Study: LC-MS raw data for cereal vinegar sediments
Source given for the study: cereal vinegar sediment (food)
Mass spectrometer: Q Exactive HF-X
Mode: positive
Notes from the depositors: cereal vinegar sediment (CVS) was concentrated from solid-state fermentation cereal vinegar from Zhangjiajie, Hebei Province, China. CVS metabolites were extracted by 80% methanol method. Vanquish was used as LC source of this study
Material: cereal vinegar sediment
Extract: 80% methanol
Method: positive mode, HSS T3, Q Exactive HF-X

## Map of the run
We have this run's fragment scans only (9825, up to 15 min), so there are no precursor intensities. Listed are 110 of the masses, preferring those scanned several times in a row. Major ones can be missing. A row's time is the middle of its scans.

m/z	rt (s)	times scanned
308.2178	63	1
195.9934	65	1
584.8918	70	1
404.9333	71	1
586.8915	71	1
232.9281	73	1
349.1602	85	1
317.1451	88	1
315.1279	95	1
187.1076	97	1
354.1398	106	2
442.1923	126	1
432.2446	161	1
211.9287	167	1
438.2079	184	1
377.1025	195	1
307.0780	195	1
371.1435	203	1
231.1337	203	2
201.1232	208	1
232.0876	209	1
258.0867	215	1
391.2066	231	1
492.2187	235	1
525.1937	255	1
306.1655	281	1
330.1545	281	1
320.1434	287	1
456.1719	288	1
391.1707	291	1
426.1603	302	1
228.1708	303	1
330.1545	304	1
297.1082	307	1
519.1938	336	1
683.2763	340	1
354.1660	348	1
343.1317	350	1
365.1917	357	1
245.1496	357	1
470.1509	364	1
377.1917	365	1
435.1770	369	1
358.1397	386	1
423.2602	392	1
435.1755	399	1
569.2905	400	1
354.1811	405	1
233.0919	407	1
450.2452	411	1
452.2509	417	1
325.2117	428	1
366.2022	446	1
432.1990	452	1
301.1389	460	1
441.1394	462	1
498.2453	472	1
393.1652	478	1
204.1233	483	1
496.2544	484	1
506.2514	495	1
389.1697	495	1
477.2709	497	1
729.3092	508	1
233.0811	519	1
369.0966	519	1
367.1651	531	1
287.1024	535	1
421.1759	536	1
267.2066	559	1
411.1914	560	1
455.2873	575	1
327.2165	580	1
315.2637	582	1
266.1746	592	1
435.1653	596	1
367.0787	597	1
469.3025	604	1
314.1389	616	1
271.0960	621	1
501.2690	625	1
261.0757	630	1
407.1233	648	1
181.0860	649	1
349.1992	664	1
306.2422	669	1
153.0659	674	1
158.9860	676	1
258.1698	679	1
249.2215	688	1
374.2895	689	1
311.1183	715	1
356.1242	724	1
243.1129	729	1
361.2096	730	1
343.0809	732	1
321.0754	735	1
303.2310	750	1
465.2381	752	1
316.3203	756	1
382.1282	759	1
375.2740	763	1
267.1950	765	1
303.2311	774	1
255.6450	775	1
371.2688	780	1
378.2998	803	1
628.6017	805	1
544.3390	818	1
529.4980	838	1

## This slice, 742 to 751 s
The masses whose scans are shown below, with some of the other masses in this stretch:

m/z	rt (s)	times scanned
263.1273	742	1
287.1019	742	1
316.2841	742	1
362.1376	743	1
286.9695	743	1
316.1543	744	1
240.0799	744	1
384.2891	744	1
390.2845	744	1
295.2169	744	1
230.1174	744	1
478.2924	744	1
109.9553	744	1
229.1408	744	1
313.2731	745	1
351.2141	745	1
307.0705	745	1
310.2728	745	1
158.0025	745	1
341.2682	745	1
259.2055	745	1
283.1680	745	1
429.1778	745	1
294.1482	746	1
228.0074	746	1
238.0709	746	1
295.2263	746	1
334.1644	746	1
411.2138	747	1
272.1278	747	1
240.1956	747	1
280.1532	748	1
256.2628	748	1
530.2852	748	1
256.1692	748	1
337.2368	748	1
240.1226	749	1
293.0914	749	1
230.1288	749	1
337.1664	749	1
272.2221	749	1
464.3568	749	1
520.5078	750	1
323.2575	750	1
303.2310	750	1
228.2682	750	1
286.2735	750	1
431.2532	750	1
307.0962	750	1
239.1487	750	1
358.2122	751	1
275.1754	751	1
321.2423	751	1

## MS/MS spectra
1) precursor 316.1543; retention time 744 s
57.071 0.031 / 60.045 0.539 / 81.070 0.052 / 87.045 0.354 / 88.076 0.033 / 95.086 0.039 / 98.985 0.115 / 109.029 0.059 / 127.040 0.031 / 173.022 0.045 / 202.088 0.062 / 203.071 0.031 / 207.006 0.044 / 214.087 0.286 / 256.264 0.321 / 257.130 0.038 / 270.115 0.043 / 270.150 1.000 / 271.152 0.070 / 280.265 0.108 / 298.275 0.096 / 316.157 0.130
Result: Ion formula C18H22NO4+; adduct and structure open.
Annotated peaks:
  316.157 C18H22NO4+ precursor
  270.150 C17H20NO2+ loss of CH2O2
  270.115 C16H16NO3+ loss of C2H6O
  214.087 C13H12NO2+
  202.088 C12H12NO2+
  109.029 C6H5O2+
  87.045 C4H7O2+
  81.070 C6H9+
  60.045 C2H6NO+

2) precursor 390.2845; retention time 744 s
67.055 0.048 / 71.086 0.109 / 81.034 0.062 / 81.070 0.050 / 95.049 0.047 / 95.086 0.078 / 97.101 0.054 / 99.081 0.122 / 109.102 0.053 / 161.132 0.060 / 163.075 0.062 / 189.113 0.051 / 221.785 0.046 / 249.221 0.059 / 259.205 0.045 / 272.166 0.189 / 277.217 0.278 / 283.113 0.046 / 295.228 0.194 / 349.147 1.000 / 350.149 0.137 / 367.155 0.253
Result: Fragments with one fitting formula: 109.102 C8H13+, 99.081 C6H11O+, 97.101 C7H13+, 95.086 C7H11+, 81.070 C6H9+, 81.034 C5H5O+, 71.086 C5H11+. No formula scored well. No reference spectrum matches.

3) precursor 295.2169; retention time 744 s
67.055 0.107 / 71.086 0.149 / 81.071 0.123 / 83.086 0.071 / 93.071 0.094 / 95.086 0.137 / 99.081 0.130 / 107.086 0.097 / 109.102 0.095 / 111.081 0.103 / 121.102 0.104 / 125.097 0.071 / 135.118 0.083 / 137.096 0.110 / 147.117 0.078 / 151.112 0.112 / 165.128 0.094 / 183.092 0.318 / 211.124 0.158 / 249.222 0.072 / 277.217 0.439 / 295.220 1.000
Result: Fragments with one fitting formula: 147.117 C11H15+, 135.118 C10H15+, 121.102 C9H13+, 109.102 C8H13+, 107.086 C8H11+, 95.086 C7H11+, 93.071 C7H9+, 83.086 C6H11+, 81.071 C6H9+, 71.086 C5H11+, 67.055 C5H7+. No formula scored well. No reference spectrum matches.

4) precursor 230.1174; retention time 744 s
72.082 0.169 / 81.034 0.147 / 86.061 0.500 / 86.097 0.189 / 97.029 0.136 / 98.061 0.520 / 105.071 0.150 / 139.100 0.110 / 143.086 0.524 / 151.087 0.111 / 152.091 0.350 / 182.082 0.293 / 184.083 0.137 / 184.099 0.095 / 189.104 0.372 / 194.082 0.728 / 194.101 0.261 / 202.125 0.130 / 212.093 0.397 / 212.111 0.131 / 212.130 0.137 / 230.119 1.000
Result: Tentative composition C14H16NO2+.

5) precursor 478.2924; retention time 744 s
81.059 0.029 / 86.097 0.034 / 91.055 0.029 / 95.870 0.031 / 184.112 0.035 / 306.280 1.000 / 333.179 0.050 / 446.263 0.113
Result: [M+H]+ of C23H44NO7P; a weak lead is GP-NAE 18:2, CCCCCC=CCC=CCCCCCCCC(=O)NCCOP(=O)(O)OCC(O)CO or something close to it.
Annotated peaks:
  306.280 C20H36NO+

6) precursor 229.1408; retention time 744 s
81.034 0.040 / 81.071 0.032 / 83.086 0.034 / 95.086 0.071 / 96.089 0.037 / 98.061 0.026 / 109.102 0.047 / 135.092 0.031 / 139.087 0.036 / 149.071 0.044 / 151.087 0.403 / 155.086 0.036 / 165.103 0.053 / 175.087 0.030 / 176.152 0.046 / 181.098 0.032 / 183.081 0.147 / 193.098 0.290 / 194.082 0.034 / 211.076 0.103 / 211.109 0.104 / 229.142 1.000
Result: Fragments with one fitting formula: 135.092 C8H11N2+. No formula scored well. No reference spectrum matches.

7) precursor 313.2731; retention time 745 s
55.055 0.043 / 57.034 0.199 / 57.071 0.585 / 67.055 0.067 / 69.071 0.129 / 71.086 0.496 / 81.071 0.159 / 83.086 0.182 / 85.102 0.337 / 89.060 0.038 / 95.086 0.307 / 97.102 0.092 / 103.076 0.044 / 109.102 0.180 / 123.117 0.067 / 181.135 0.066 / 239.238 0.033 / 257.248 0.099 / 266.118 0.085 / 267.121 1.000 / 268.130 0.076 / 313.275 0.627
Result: Ion formula C19H37O3+; adduct and structure open.
Annotated peaks:
  313.275 C19H37O3+ precursor
  257.248 C16H33O2+ loss of C3H4O
  123.117 C9H15+
  109.102 C8H13+
  103.076 C5H11O2+
  97.102 C7H13+
  95.086 C7H11+
  85.102 C6H13+
  83.086 C6H11+
  81.071 C6H9+
  71.086 C5H11+
  69.071 C5H9+
  67.055 C5H7+
  57.071 C4H9+
  57.034 C3H5O+
  55.055 C4H7+

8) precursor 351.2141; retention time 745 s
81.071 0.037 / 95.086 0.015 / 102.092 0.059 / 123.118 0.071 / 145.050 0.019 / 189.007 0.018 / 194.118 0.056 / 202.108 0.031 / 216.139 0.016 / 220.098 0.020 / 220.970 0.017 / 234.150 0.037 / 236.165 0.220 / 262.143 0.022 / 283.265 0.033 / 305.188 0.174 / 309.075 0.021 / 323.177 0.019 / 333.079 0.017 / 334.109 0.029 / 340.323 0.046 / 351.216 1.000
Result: Tentative composition C18H32NaO5+. This spectrum alone may not be enough to confirm it.

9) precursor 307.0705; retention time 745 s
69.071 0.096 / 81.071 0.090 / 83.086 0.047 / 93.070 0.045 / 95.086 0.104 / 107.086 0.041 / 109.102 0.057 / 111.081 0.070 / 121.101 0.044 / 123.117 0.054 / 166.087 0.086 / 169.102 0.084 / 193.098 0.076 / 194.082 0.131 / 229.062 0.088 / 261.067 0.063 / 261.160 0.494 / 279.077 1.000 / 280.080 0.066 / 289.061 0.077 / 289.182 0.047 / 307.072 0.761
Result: Mass differences fit CO to 279.077. Fragments with one fitting formula: 111.081 C7H11O+, 95.086 C7H11+, 81.071 C6H9+, 69.071 C5H9+. No formula scored well. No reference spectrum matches.

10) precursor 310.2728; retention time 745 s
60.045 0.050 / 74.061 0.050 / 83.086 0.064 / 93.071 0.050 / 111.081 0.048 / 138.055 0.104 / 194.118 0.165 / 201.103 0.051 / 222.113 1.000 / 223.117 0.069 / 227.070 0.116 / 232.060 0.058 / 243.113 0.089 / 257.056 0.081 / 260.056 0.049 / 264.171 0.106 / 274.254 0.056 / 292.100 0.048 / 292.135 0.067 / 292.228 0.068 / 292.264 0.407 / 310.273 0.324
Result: Mass differences fit H2O to 292.264. Fragments with one fitting formula: 93.071 C7H9+, 83.086 C6H11+, 60.045 C2H6NO+. No formula scored well. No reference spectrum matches.

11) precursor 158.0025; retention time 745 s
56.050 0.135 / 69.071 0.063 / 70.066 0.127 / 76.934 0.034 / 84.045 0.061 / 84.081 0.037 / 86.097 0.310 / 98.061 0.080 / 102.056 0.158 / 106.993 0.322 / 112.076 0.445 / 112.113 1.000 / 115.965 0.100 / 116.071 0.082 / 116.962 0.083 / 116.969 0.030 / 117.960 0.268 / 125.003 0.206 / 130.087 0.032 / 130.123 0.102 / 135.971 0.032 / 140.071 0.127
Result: No formula scored well. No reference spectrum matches.

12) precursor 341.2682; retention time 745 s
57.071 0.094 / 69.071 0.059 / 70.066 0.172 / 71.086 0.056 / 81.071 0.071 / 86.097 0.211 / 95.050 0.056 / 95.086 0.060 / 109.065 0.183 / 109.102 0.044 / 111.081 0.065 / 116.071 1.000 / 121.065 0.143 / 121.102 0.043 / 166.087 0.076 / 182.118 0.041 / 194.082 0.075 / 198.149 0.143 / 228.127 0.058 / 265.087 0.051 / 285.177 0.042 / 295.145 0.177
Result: Fragments with one fitting formula: 121.065 C8H9O+, 116.071 C5H10NO2+, 111.081 C7H11O+, 109.065 C7H9O+, 95.086 C7H11+, 95.050 C6H7O+, 86.097 C5H12N+, 81.071 C6H9+, 71.086 C5H11+, 70.066 C4H8N+, 69.071 C5H9+, 57.071 C4H9+. Often a marker: 86.097 (leucine or isoleucine immonium), 70.066 (proline immonium); isomers are possible. No formula scored well. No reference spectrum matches.

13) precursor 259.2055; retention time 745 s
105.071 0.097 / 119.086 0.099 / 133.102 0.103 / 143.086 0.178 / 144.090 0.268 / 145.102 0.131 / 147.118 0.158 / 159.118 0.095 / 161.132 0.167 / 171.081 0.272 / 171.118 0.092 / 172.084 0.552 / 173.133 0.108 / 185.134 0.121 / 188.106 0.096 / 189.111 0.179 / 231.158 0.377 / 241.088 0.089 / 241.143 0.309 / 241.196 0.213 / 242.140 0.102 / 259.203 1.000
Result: Ion formula C18H27O+; adduct and structure open.

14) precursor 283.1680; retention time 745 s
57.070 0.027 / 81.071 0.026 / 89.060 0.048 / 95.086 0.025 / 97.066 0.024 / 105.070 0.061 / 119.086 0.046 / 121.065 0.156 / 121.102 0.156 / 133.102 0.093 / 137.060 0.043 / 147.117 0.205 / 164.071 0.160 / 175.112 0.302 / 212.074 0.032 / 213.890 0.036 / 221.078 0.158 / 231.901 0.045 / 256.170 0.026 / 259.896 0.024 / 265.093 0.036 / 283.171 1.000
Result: Tentative composition C19H23O2+. A better scan would help confirm this.
Annotated peaks:
  283.171 C19H23O2+ precursor
  175.112 C12H15O+
  147.117 C11H15+
  137.060 C8H9O2+
  133.102 C10H13+
  121.102 C9H13+
  121.065 C8H9O+
  119.086 C9H11+
  105.070 C8H9+
  97.066 C6H9O+
  95.086 C7H11+
  81.071 C6H9+
  57.070 C4H9+

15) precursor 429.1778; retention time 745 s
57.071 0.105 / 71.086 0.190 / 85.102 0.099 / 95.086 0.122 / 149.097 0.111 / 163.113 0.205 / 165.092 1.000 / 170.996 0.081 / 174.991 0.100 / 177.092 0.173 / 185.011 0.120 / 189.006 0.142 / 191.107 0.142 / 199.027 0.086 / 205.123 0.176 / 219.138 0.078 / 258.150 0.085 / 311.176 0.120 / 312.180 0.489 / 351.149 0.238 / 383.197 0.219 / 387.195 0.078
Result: Fragments with one fitting formula: 163.113 C11H15O+, 149.097 C10H13O+, 95.086 C7H11+, 85.102 C6H13+, 71.086 C5H11+, 57.071 C4H9+. No formula scored well. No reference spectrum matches.

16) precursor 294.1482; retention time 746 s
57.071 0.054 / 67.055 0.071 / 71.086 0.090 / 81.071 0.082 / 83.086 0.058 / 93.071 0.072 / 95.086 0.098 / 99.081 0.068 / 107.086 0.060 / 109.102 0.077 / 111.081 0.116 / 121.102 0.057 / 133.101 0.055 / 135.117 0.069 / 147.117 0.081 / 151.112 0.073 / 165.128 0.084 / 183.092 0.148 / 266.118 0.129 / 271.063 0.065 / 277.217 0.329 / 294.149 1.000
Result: Mass differences fit C2H4 to 266.118. Fragments with one fitting formula: 151.112 C10H15O+, 147.117 C11H15+, 135.117 C10H15+, 133.101 C10H13+, 121.102 C9H13+, 111.081 C7H11O+, 109.102 C8H13+, 107.086 C8H11+, 99.081 C6H11O+, 95.086 C7H11+, 93.071 C7H9+, 83.086 C6H11+, 81.071 C6H9+, 71.086 C5H11+, 67.055 C5H7+, 57.071 C4H9+. No formula scored well. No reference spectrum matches.

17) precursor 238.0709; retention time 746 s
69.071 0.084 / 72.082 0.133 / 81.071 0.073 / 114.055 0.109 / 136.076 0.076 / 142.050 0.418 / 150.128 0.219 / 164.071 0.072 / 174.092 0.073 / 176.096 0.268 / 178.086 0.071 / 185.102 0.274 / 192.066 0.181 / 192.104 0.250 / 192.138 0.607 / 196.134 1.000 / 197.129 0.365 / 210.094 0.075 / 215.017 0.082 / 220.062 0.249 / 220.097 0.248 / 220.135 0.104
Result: Tentative composition C11H12NO5+. This spectrum alone may not be enough to confirm it. Much of the strong signal is not assigned to this ion.

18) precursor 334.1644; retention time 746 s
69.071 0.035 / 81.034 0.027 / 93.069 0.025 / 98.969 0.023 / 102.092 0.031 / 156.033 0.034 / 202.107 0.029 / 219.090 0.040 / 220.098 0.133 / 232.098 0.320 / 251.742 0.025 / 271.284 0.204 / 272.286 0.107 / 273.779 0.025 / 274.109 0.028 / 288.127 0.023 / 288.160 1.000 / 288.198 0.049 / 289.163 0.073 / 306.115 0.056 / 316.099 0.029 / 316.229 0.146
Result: Ion C18H24NO5+, likely [M+H]+ of C18H23NO5; structure open. Class: Carboxylic acids and derivatives.
Annotated peaks:
  288.160 C17H22NO3+ loss of CH2O2
  232.098 C13H14NO3+
  220.098 C12H14NO3+

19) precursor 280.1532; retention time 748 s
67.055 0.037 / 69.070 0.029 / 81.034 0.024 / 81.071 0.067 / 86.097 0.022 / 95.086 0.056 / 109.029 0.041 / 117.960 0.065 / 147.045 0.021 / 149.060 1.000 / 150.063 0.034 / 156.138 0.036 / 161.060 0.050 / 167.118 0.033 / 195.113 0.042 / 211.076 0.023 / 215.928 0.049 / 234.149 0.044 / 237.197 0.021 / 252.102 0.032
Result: Ion formula C15H22NO4+; adduct and structure open.
Annotated peaks:
  161.060 C10H9O2+
  149.060 C9H9O2+
  109.029 C6H5O2+
  95.086 C7H11+
  81.071 C6H9+

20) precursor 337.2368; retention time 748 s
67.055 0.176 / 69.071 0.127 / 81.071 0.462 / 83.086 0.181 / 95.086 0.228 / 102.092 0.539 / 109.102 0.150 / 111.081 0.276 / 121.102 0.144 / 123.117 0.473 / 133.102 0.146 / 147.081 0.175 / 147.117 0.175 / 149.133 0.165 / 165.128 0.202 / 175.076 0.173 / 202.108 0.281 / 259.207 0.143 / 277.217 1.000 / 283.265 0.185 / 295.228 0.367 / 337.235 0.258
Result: Ion formula C20H33O4+; adduct and structure open.
Annotated peaks:
  337.235 C20H33O4+ precursor
  295.228 C18H31O3+ loss of C2H2O
  277.217 C18H29O2+ loss of C2H4O2
  259.207 C18H27O+ loss of C2H6O3
  175.076 C11H11O2+
  165.128 C11H17O+
  149.133 C11H17+
  147.117 C11H15+
  147.081 C10H11O+
  133.102 C10H13+
  123.117 C9H15+
  121.102 C9H13+
  111.081 C7H11O+
  109.102 C8H13+
  95.086 C7H11+
  83.086 C6H11+
  81.071 C6H9+
  69.071 C5H9+
  67.055 C5H7+

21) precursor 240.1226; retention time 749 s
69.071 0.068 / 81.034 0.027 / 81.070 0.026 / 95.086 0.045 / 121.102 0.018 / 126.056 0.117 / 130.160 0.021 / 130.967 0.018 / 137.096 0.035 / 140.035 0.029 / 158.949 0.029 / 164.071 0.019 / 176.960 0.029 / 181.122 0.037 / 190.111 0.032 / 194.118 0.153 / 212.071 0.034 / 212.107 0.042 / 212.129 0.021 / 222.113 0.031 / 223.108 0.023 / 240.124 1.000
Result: Ion C12H18NO4+, likely [M+H]+ of C12H17NO4; structure open.
Annotated peaks:
  240.124 C12H18NO4+ precursor
  222.113 C12H16NO3+ loss of H2O
  212.129 C11H18NO3+ loss of CO
  194.118 C11H16NO2+ loss of CH2O2
  181.122 C11H17O2+ loss of CHNO2
  164.071 C9H10NO2+ loss of C3H8O2
  140.035 C6H6NO3+
  137.096 C9H13O+
  126.056 C6H8NO2+
  121.102 C9H13+
  95.086 C7H11+
  81.070 C6H9+
  81.034 C5H5O+
  69.071 C5H9+

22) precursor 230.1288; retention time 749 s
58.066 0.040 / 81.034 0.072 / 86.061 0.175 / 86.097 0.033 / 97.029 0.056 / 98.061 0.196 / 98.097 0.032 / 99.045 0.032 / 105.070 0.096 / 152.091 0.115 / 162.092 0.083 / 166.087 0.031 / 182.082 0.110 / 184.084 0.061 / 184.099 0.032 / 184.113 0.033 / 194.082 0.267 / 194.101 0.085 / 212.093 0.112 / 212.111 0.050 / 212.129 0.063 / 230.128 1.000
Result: Fragments with one fitting formula: 105.070 C8H9+, 98.097 C6H12N+, 98.061 C5H8NO+, 86.097 C5H12N+, 86.061 C4H8NO+, 81.034 C5H5O+, 58.066 C3H8N+. No formula scored well. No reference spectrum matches.

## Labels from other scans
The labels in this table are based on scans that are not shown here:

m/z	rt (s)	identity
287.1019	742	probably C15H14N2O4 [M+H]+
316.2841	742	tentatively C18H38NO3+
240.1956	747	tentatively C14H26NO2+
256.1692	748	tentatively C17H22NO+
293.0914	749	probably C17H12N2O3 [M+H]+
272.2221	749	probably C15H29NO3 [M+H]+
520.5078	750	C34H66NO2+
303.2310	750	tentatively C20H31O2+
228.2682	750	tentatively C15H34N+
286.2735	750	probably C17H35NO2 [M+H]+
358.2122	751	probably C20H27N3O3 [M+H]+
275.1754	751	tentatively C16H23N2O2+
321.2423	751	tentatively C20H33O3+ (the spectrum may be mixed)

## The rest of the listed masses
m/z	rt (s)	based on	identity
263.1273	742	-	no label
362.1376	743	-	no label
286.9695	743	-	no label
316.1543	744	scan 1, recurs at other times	C18H22NO4+ (perhaps background, or a peak's tail)
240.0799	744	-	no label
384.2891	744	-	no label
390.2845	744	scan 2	no label
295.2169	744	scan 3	no label
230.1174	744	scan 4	tentatively C14H16NO2+
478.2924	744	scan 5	tentatively GP-NAE 18:2 or an isomer, C23H44NO7P [M+H]+
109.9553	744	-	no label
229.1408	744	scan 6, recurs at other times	no label (perhaps background, or a peak's tail)
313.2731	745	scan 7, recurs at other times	C19H37O3+ (perhaps background, or a peak's tail)
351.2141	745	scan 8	tentatively C18H32NaO5+
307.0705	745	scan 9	no label
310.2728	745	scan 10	no label
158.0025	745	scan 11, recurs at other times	no label (perhaps background, or a peak's tail)
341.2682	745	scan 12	no label
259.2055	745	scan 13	probably C18H27O+
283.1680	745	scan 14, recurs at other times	tentatively C19H23O2+ (perhaps background, or a peak's tail)
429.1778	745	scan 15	no label
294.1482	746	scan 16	no label
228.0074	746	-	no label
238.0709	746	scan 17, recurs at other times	tentatively C11H12NO5+ (the spectrum may be mixed) (perhaps background, or a peak's tail)
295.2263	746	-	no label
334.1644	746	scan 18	probably C18H23NO5 [M+H]+
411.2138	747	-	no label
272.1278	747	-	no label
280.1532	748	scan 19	C15H22NO4+
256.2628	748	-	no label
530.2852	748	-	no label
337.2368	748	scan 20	C20H33O4+
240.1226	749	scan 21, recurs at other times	probably C12H17NO4 [M+H]+ (perhaps background, or a peak's tail)
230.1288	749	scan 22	no label
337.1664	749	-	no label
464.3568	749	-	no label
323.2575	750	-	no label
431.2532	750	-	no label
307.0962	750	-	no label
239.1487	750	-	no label